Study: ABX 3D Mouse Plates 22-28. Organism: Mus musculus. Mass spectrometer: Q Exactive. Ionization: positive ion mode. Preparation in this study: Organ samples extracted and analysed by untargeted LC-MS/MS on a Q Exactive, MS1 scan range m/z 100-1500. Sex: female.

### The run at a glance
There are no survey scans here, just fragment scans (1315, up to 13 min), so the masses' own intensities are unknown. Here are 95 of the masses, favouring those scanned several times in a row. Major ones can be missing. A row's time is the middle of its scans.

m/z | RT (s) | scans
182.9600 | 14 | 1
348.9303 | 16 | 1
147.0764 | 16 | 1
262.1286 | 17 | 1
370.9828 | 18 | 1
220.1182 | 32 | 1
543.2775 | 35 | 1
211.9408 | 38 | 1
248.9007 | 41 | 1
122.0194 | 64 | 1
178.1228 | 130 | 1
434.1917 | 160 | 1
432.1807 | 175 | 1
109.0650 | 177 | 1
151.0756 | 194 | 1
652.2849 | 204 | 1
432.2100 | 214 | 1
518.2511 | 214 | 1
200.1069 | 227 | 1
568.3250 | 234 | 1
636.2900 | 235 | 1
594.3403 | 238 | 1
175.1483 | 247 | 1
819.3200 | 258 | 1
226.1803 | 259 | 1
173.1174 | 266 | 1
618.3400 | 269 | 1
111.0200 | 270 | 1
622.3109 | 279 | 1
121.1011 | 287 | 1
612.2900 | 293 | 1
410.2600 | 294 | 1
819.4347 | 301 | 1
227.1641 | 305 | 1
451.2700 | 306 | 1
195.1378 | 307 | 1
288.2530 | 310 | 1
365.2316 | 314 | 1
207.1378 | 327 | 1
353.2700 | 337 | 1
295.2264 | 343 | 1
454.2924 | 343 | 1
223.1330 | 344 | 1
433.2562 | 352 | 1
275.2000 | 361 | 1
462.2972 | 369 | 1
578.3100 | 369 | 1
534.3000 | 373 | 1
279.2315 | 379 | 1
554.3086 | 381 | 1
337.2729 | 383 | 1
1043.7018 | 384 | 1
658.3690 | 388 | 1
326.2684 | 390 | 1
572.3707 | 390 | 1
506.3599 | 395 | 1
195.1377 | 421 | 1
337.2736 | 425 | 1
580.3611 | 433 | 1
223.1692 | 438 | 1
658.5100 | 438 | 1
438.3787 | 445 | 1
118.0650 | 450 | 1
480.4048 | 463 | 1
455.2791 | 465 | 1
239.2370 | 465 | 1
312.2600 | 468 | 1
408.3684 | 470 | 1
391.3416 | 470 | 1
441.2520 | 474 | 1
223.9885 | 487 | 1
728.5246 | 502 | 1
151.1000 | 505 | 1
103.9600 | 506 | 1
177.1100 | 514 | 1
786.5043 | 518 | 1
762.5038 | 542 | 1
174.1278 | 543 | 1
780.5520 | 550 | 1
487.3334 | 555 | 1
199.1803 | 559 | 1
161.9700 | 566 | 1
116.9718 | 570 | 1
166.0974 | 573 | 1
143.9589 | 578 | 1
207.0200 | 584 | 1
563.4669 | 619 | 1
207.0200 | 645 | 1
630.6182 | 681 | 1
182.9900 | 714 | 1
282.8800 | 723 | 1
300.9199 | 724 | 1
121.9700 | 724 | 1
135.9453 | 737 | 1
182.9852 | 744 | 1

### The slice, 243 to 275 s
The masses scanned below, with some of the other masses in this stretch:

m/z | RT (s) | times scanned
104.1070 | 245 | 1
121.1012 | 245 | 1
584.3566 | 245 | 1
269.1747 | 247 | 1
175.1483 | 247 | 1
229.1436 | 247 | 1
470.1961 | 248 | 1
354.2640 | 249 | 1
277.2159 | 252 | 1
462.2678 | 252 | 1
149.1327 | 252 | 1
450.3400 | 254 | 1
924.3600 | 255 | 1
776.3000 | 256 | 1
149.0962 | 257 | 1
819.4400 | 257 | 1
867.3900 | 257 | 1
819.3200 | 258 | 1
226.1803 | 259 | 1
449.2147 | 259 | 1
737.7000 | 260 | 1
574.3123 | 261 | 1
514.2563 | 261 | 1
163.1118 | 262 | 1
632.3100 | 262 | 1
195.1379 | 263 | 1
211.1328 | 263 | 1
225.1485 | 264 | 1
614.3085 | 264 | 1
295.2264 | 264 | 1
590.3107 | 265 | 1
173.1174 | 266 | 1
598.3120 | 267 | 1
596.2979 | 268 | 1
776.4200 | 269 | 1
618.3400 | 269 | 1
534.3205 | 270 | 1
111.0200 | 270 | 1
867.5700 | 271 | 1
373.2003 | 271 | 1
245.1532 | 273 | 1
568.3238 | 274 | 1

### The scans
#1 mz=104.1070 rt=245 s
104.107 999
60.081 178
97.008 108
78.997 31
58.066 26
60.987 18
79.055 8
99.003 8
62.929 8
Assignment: Best structure, with high confidence: Choline, C[N+](C)(C)CCO (C5H14NO, [M]+). (p = 0.95). Likely class: Organonitrogen compounds.
Peak formulas, by exact mass: 58.066 = C3H8N+ dimethyliminium; 60.081 = C3H10N+ protonated trimethylamine; 104.107 = C5H14NO+ (precursor)
Ranked candidates for C5H14NO [M]+: Choline, C[N+](C)(C)CCO: 0.95; something else: 0.05

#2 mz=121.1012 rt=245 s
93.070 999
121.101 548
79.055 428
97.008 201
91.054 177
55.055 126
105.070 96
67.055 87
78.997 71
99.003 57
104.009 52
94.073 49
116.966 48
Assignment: The ion is C9H13+. (p = 1.00).
Peak formulas, by exact mass: 55.055 = C4H7+ (loss of C5H6); 67.055 = C5H7+ (loss of C4H6); 79.055 = C6H7+ (loss of C3H6); 91.054 = C7H7+ (loss of C2H6); 93.070 = C7H9+ (loss of C2H4); 105.070 = C8H9+ (loss of CH4); 121.101 = C9H13+ (precursor)

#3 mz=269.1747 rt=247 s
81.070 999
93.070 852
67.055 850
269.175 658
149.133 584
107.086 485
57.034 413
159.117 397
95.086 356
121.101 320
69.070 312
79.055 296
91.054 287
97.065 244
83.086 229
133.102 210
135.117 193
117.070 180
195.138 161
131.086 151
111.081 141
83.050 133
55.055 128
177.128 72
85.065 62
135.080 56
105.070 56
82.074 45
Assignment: The ion is C15H25O4+. (p = 1.00).
Peak formulas, by exact mass: 55.055 = C4H7+; 57.034 = C3H5O+; 67.055 = C5H7+; 69.070 = C5H9+; 79.055 = C6H7+; 81.070 = C6H9+; 83.050 = C5H7O+; 83.086 = C6H11+; 85.065 = C5H9O+; 91.054 = C7H7+; 93.070 = C7H9+; 95.086 = C7H11+; 97.065 = C6H9O+; 105.070 = C8H9+; 107.086 = C8H11+; 111.081 = C7H11O+; 117.070 = C9H9+; 121.101 = C9H13+; 131.086 = C10H11+; 133.102 = C10H13+; 135.080 = C9H11O+; 135.117 = C10H15+; 149.133 = C11H17+; 159.117 = C12H15+; 177.128 = C12H17O+ (loss of C3H8O3); 195.138 = C12H19O2+ (loss of C3H6O2); 269.175 = C15H25O4+ (precursor)

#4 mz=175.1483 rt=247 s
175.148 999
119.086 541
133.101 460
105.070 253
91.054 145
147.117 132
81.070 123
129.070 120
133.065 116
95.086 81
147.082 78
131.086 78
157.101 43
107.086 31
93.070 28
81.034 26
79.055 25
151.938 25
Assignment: The ion is C13H19+. (p = 0.99).
Peak formulas, by exact mass: 79.055 = C6H7+ (loss of C7H12); 81.070 = C6H9+ (loss of C7H10); 91.054 = C7H7+ (loss of C6H12); 93.070 = C7H9+ (loss of C6H10); 95.086 = C7H11+ (loss of C6H8); 105.070 = C8H9+ (loss of C5H10); 107.086 = C8H11+ (loss of C5H8); 119.086 = C9H11+ (loss of C4H8); 131.086 = C10H11+ (loss of C3H8); 133.101 = C10H13+ (loss of C3H6); 147.117 = C11H15+ (loss of C2H4); 175.148 = C13H19+ (precursor)

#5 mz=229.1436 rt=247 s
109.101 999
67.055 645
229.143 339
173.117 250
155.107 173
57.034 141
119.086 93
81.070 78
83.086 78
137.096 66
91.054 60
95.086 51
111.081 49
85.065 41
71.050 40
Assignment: Ion C12H21O4+, likely [M+H]+ of C12H20O4; structure open. (p = 0.96).
Peak formulas, by exact mass: 57.034 = C3H5O+; 67.055 = C5H7+; 71.050 = C4H7O+; 81.070 = C6H9+; 83.086 = C6H11+; 85.065 = C5H9O+; 91.054 = C7H7+; 95.086 = C7H11+; 109.101 = C8H13+; 111.081 = C7H11O+; 119.086 = C9H11+; 137.096 = C9H13O+ (loss of C3H8O3); 155.107 = C9H15O2+ (loss of C3H6O2); 173.117 = C9H17O3+ (loss of C3H4O); 229.143 = C12H21O4+ (precursor)

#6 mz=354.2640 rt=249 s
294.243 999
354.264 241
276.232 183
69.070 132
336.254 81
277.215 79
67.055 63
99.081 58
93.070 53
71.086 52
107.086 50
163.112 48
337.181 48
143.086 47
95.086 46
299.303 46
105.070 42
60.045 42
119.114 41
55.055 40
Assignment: The ion is C20H36NO4+. (p = 1.00).
Peak formulas, by exact mass: 55.055 = C4H7+; 60.045 = C2H6NO+; 67.055 = C5H7+; 69.070 = C5H9+; 71.086 = C5H11+; 93.070 = C7H9+; 95.086 = C7H11+; 99.081 = C6H11O+; 105.070 = C8H9+; 107.086 = C8H11+; 143.086 = C11H11+; 163.112 = C11H15O+; 276.232 = C18H30NO+ (loss of C2H6O3); 294.243 = C18H32NO2+ (loss of C2H4O2); 336.254 = C20H34NO3+ (loss of H2O); 354.264 = C20H36NO4+ (precursor)

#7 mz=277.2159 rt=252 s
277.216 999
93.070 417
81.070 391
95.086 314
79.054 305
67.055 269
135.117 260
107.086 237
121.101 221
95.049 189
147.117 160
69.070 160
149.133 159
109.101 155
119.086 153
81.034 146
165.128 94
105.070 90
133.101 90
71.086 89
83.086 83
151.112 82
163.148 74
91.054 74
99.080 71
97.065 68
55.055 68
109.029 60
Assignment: The ion is C18H29O2+. (p = 1.00).
Peak formulas, by exact mass: 55.055 = C4H7+; 67.055 = C5H7+; 69.070 = C5H9+; 71.086 = C5H11+; 79.054 = C6H7+; 81.034 = C5H5O+; 81.070 = C6H9+; 83.086 = C6H11+; 91.054 = C7H7+; 93.070 = C7H9+; 95.049 = C6H7O+; 95.086 = C7H11+; 97.065 = C6H9O+; 99.080 = C6H11O+; 105.070 = C8H9+; 107.086 = C8H11+; 109.029 = C6H5O2+; 109.101 = C8H13+; 119.086 = C9H11+; 121.101 = C9H13+; 133.101 = C10H13+; 135.117 = C10H15+; 147.117 = C11H15+; 149.133 = C11H17+; 151.112 = C10H15O+; 163.148 = C12H19+; 165.128 = C11H17O+; 277.216 = C18H29O2+ (precursor)

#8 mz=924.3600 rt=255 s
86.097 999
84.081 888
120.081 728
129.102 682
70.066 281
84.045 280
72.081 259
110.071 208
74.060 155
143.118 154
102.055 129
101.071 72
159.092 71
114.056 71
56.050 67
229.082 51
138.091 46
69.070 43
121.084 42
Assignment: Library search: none. No confident formula. Low-mass fragments fit 159.092 C10H11N2+, 143.118 C7H15N2O+, 129.102 C6H13N2O+, 120.081 C8H10N+, 114.056 C5H8NO2+, 110.071 C5H8N3+, 102.055 C4H8NO2+, 101.071 C4H9N2O+, 86.097 C5H12N+, 84.081 C5H10N+, 84.045 C4H6NO+, 74.060 C3H8NO+, 72.081 C4H10N+, 70.066 C4H8N+, 56.050 C3H6N+.

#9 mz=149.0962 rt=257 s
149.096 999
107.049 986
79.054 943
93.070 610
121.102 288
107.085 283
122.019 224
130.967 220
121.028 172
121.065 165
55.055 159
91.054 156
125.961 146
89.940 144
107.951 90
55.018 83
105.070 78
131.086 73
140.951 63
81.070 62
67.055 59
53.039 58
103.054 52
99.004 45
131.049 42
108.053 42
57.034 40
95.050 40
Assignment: The ion is C10H13O+. (p = 1.00).
Peak formulas, by exact mass: 53.039 = C4H5+ (loss of C6H8O); 55.018 = C3H3O+ (loss of C7H10); 55.055 = C4H7+ (loss of C6H6O); 57.034 = C3H5O+ (loss of C7H8); 67.055 = C5H7+ (loss of C5H6O); 79.054 = C6H7+ (loss of C4H6O); 81.070 = C6H9+ (loss of C4H4O); 91.054 = C7H7+ (loss of C3H6O); 93.070 = C7H9+ (loss of C3H4O); 95.050 = C6H7O+ (loss of C4H6); 103.054 = C8H7+ (loss of C2H6O); 105.070 = C8H9+ (loss of C2H4O); 107.049 = C7H7O+ (loss of C3H6); 107.085 = C8H11+ (loss of C2H2O); 121.065 = C8H9O+ (loss of C2H4); 121.102 = C9H13+ (loss of CO); 131.086 = C10H11+ (loss of H2O); 149.096 = C10H13O+ (precursor)

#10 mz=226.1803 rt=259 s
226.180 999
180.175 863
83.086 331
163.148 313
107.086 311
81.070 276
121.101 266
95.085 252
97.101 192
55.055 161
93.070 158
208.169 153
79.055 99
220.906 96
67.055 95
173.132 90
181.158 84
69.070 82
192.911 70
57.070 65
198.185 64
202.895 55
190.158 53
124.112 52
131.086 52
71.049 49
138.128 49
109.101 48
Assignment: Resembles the [M+H-H2O]+ spectrum of FA 13:1;O2 (m/z 227.1642); the precursor differs by +HN -O. Ion formula C13H24NO2+. The formula is firmer than the structure.
Peak formulas, by exact mass: 55.055 = C4H7+; 57.070 = C4H9+; 67.055 = C5H7+; 69.070 = C5H9+; 71.049 = C4H7O+; 79.055 = C6H7+; 81.070 = C6H9+; 83.086 = C6H11+; 93.070 = C7H9+; 95.085 = C7H11+; 97.101 = C7H13+; 107.086 = C8H11+; 109.101 = C8H13+; 121.101 = C9H13+; 124.112 = C8H14N+; 138.128 = C9H16N+ (loss of C4H8O2); 163.148 = C12H19+ (loss of CH5NO2); 180.175 = C12H22N+ (loss of CH2O2); 181.158 = C12H21O+ (loss of CH3NO); 226.180 = C13H24NO2+ (precursor)

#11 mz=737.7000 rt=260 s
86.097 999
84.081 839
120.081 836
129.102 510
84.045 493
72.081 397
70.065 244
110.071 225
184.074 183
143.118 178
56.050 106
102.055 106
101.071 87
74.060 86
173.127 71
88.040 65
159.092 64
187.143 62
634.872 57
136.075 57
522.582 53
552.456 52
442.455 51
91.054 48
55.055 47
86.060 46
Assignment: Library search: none. No confident formula. Low-mass fragments fit 159.092 C10H11N2+, 143.118 C7H15N2O+, 136.075 C8H10NO+, 129.102 C6H13N2O+, 120.081 C8H10N+, 110.071 C5H8N3+, 102.055 C4H8NO2+, 101.071 C4H9N2O+, 88.040 C3H6NO2+, 86.097 C5H12N+, 84.081 C5H10N+, 84.045 C4H6NO+, 74.060 C3H8NO+, 72.081 C4H10N+, 70.065 C4H8N+, 56.050 C3H6N+.

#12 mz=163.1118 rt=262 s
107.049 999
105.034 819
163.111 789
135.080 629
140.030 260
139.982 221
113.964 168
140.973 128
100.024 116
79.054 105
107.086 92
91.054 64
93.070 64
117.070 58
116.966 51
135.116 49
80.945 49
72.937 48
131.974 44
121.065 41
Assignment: The ion is C11H15O+. (p = 0.99).
Peak formulas, by exact mass: 79.054 = C6H7+ (loss of C5H8O); 91.054 = C7H7+ (loss of C4H8O); 93.070 = C7H9+ (loss of C4H6O); 105.034 = C7H5O+ (loss of C4H10); 107.049 = C7H7O+ (loss of C4H8); 107.086 = C8H11+ (loss of C3H4O); 117.070 = C9H9+ (loss of C2H6O); 121.065 = C8H9O+ (loss of C3H6); 135.080 = C9H11O+ (loss of C2H4); 135.116 = C10H15+ (loss of CO); 163.111 = C11H15O+ (precursor)

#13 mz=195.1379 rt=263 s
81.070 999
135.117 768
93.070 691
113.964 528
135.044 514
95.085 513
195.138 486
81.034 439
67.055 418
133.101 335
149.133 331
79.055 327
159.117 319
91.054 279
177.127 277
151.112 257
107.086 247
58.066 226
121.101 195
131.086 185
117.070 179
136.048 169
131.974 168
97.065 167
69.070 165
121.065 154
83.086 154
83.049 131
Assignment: The ion is C12H19O2+. (p = 1.00).
Peak formulas, by exact mass: 67.055 = C5H7+; 69.070 = C5H9+; 79.055 = C6H7+; 81.034 = C5H5O+; 81.070 = C6H9+; 83.049 = C5H7O+; 83.086 = C6H11+; 91.054 = C7H7+; 93.070 = C7H9+; 95.085 = C7H11+; 97.065 = C6H9O+ (loss of C6H10O); 107.086 = C8H11+ (loss of C4H8O2); 117.070 = C9H9+; 121.065 = C8H9O+ (loss of C4H10O); 121.101 = C9H13+ (loss of C3H6O2); 131.086 = C10H11+; 133.101 = C10H13+ (loss of C2H6O2); 135.117 = C10H15+ (loss of C2H4O2); 149.133 = C11H17+ (loss of CH2O2); 151.112 = C10H15O+ (loss of C2H4O); 159.117 = C12H15+ (loss of 2 H2O); 177.127 = C12H17O+ (loss of H2O); 195.138 = C12H19O2+ (precursor)

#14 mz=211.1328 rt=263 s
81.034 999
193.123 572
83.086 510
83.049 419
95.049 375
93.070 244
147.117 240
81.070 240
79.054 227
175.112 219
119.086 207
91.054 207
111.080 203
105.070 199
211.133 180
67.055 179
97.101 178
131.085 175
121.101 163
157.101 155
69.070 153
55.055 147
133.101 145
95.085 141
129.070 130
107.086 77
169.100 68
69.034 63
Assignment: The ion is C12H19O3+. (p = 1.00).
Peak formulas, by exact mass: 55.055 = C4H7+; 67.055 = C5H7+; 69.034 = C4H5O+; 69.070 = C5H9+; 79.054 = C6H7+; 81.034 = C5H5O+; 81.070 = C6H9+; 83.049 = C5H7O+; 83.086 = C6H11+; 91.054 = C7H7+; 93.070 = C7H9+; 95.049 = C6H7O+; 95.085 = C7H11+; 97.101 = C7H13+; 105.070 = C8H9+; 107.086 = C8H11+; 111.080 = C7H11O+; 119.086 = C9H11+ (loss of C3H8O3); 121.101 = C9H13+ (loss of C3H6O3); 129.070 = C10H9+; 131.085 = C10H11+; 133.101 = C10H13+ (loss of C2H6O3); 147.117 = C11H15+ (loss of CH2O2 + H2O); 157.101 = C12H13+ (loss of 3 H2O); 175.112 = C12H15O+ (loss of 2 H2O); 193.123 = C12H17O2+ (loss of H2O); 211.133 = C12H19O3+ (precursor)

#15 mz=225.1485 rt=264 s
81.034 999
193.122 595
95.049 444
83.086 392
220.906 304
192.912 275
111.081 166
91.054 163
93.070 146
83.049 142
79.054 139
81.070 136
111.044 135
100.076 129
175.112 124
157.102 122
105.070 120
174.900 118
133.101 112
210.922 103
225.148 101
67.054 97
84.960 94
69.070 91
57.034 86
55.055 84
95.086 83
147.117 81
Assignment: Ion C13H21O3+, likely [M+H]+ of C13H20O3; structure open. (p = 0.97).
Peak formulas, by exact mass: 55.055 = C4H7+; 57.034 = C3H5O+; 67.054 = C5H7+; 69.070 = C5H9+; 79.054 = C6H7+; 81.034 = C5H5O+; 81.070 = C6H9+; 83.049 = C5H7O+; 83.086 = C6H11+; 91.054 = C7H7+; 93.070 = C7H9+; 95.049 = C6H7O+; 95.086 = C7H11+; 105.070 = C8H9+; 111.044 = C6H7O2+; 111.081 = C7H11O+; 133.101 = C10H13+ (loss of C3H8O3); 147.117 = C11H15+ (loss of C2H6O3); 157.102 = C12H13+; 175.112 = C12H15O+; 193.122 = C12H17O2+ (loss of CH4O); 225.148 = C13H21O3+ (precursor)
Ranked candidates for C13H20O3 [M+H]+: methyl 8-(furan-2-yl)octanoate, COC(=O)CCCCCCCc1ccco1: 0.32; 1-(furan-2-yl)-6-methoxy-6-methylheptan-3-one, COC(C)(C)CCC(=O)CCc1ccco1: 0.04; something else: 0.64

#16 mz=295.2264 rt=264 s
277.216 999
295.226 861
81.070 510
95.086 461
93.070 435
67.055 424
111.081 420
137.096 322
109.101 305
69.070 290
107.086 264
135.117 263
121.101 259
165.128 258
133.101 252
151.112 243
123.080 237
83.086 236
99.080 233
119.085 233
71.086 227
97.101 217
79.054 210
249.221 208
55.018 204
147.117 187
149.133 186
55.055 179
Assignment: The ion is C18H31O3+. (p = 1.00).
Peak formulas, by exact mass: 55.018 = C3H3O+; 55.055 = C4H7+; 67.055 = C5H7+; 69.070 = C5H9+; 71.086 = C5H11+; 79.054 = C6H7+; 81.070 = C6H9+; 83.086 = C6H11+; 93.070 = C7H9+; 95.086 = C7H11+; 97.101 = C7H13+; 99.080 = C6H11O+; 107.086 = C8H11+; 109.101 = C8H13+; 111.081 = C7H11O+; 119.085 = C9H11+; 121.101 = C9H13+; 123.080 = C8H11O+; 133.101 = C10H13+; 135.117 = C10H15+; 137.096 = C9H13O+; 147.117 = C11H15+; 149.133 = C11H17+; 151.112 = C10H15O+; 165.128 = C11H17O+; 249.221 = C17H29O+ (loss of CH2O2); 277.216 = C18H29O2+ (loss of H2O); 295.226 = C18H31O3+ (precursor)

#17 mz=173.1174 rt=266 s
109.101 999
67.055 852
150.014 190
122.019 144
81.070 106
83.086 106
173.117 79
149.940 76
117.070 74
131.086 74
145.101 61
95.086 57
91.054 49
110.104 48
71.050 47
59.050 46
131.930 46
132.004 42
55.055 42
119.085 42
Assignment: Ion C9H17O3+, likely [M+H]+ of C9H16O3; structure open. (p = 0.94).
Peak formulas, by exact mass: 55.055 = C4H7+; 59.050 = C3H7O+; 67.055 = C5H7+; 71.050 = C4H7O+; 81.070 = C6H9+ (loss of C3H8O3); 83.086 = C6H11+ (loss of C3H6O3); 91.054 = C7H7+; 95.086 = C7H11+ (loss of C2H6O3); 109.101 = C8H13+ (loss of CH2O2 + H2O); 119.085 = C9H11+ (loss of 3 H2O); 173.117 = C9H17O3+ (precursor)
Ranked candidates for C9H16O3 [M+H]+: FA 9:1+1O, O=CCCCCCCCC(=O)O: 0.11; something else: 0.89

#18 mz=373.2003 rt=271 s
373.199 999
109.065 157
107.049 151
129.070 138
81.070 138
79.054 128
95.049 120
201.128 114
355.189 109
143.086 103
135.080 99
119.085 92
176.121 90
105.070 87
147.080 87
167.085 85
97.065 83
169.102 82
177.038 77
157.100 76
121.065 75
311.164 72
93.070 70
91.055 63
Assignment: The ion is C22H29O5+. (p = 0.98).
Peak formulas, by exact mass: 79.054 = C6H7+; 81.070 = C6H9+; 91.055 = C7H7+; 93.070 = C7H9+; 95.049 = C6H7O+; 97.065 = C6H9O+; 105.070 = C8H9+; 107.049 = C7H7O+; 109.065 = C7H9O+; 119.085 = C9H11+; 121.065 = C8H9O+; 129.070 = C10H9+; 135.080 = C9H11O+; 143.086 = C11H11+; 147.080 = C10H11O+; 167.085 = C13H11+; 169.102 = C13H13+; 176.121 = C12H16O+•; 201.128 = C14H17O+; 311.164 = C20H23O3+ (loss of C2H6O2); 355.189 = C22H27O4+ (loss of H2O); 373.199 = C22H29O5+ (precursor)

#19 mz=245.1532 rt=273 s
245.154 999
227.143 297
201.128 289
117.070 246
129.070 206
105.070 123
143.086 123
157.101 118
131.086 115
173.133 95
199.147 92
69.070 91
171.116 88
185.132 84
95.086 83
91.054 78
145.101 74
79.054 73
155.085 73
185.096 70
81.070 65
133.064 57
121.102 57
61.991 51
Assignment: The ion is C16H21O2+. (p = 1.00).
Peak formulas, by exact mass: 69.070 = C5H9+; 79.054 = C6H7+; 81.070 = C6H9+; 91.054 = C7H7+; 95.086 = C7H11+; 105.070 = C8H9+; 117.070 = C9H9+; 121.102 = C9H13+; 129.070 = C10H9+; 131.086 = C10H11+; 133.064 = C9H9O+; 143.086 = C11H11+; 145.101 = C11H13+; 155.085 = C12H11+ (loss of C4H10O2); 157.101 = C12H13+ (loss of C4H8O2); 171.116 = C13H15+ (loss of C3H6O2); 173.133 = C13H17+ (loss of C3H4O2); 185.096 = C13H13O+ (loss of C3H8O); 185.132 = C14H17+ (loss of C2H4O2); 199.147 = C15H19+ (loss of CH2O2); 201.128 = C14H17O+ (loss of C2H4O); 227.143 = C16H19O+ (loss of H2O); 245.154 = C16H21O2+ (precursor)

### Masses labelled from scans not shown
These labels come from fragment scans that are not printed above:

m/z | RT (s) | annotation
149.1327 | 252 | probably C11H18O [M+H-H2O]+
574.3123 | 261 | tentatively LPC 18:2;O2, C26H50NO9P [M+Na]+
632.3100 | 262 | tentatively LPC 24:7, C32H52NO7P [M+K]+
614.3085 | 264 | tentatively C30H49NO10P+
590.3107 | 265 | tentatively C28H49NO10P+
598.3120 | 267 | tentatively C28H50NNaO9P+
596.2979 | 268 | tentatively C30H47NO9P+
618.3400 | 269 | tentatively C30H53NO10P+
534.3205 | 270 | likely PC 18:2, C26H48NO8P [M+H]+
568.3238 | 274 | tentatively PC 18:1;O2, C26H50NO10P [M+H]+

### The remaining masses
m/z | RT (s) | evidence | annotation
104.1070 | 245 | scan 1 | Choline, C5H14NO [M]+
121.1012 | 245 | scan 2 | C9H13+
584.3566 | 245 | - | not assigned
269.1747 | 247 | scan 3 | C15H25O4+
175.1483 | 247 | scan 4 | C13H19+
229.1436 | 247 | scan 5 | probably C12H20O4 [M+H]+
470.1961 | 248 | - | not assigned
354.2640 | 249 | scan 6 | C20H36NO4+
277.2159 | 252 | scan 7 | C18H29O2+
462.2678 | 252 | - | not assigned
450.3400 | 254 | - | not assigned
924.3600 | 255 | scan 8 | not assigned
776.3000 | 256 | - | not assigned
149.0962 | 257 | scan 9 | C10H13O+
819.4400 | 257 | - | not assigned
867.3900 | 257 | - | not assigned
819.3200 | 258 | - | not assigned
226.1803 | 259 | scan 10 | C13H24NO2+
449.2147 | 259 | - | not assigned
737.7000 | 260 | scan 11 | not assigned
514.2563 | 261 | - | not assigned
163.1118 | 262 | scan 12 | C11H15O+
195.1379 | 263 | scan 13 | C12H19O2+
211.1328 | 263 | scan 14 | C12H19O3+
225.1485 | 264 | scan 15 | probably C13H20O3 [M+H]+
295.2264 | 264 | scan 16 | C18H31O3+
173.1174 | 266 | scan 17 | probably C9H16O3 [M+H]+
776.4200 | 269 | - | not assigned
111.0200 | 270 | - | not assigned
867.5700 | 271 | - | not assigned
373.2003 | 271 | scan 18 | C22H29O5+
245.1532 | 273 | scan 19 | C16H21O2+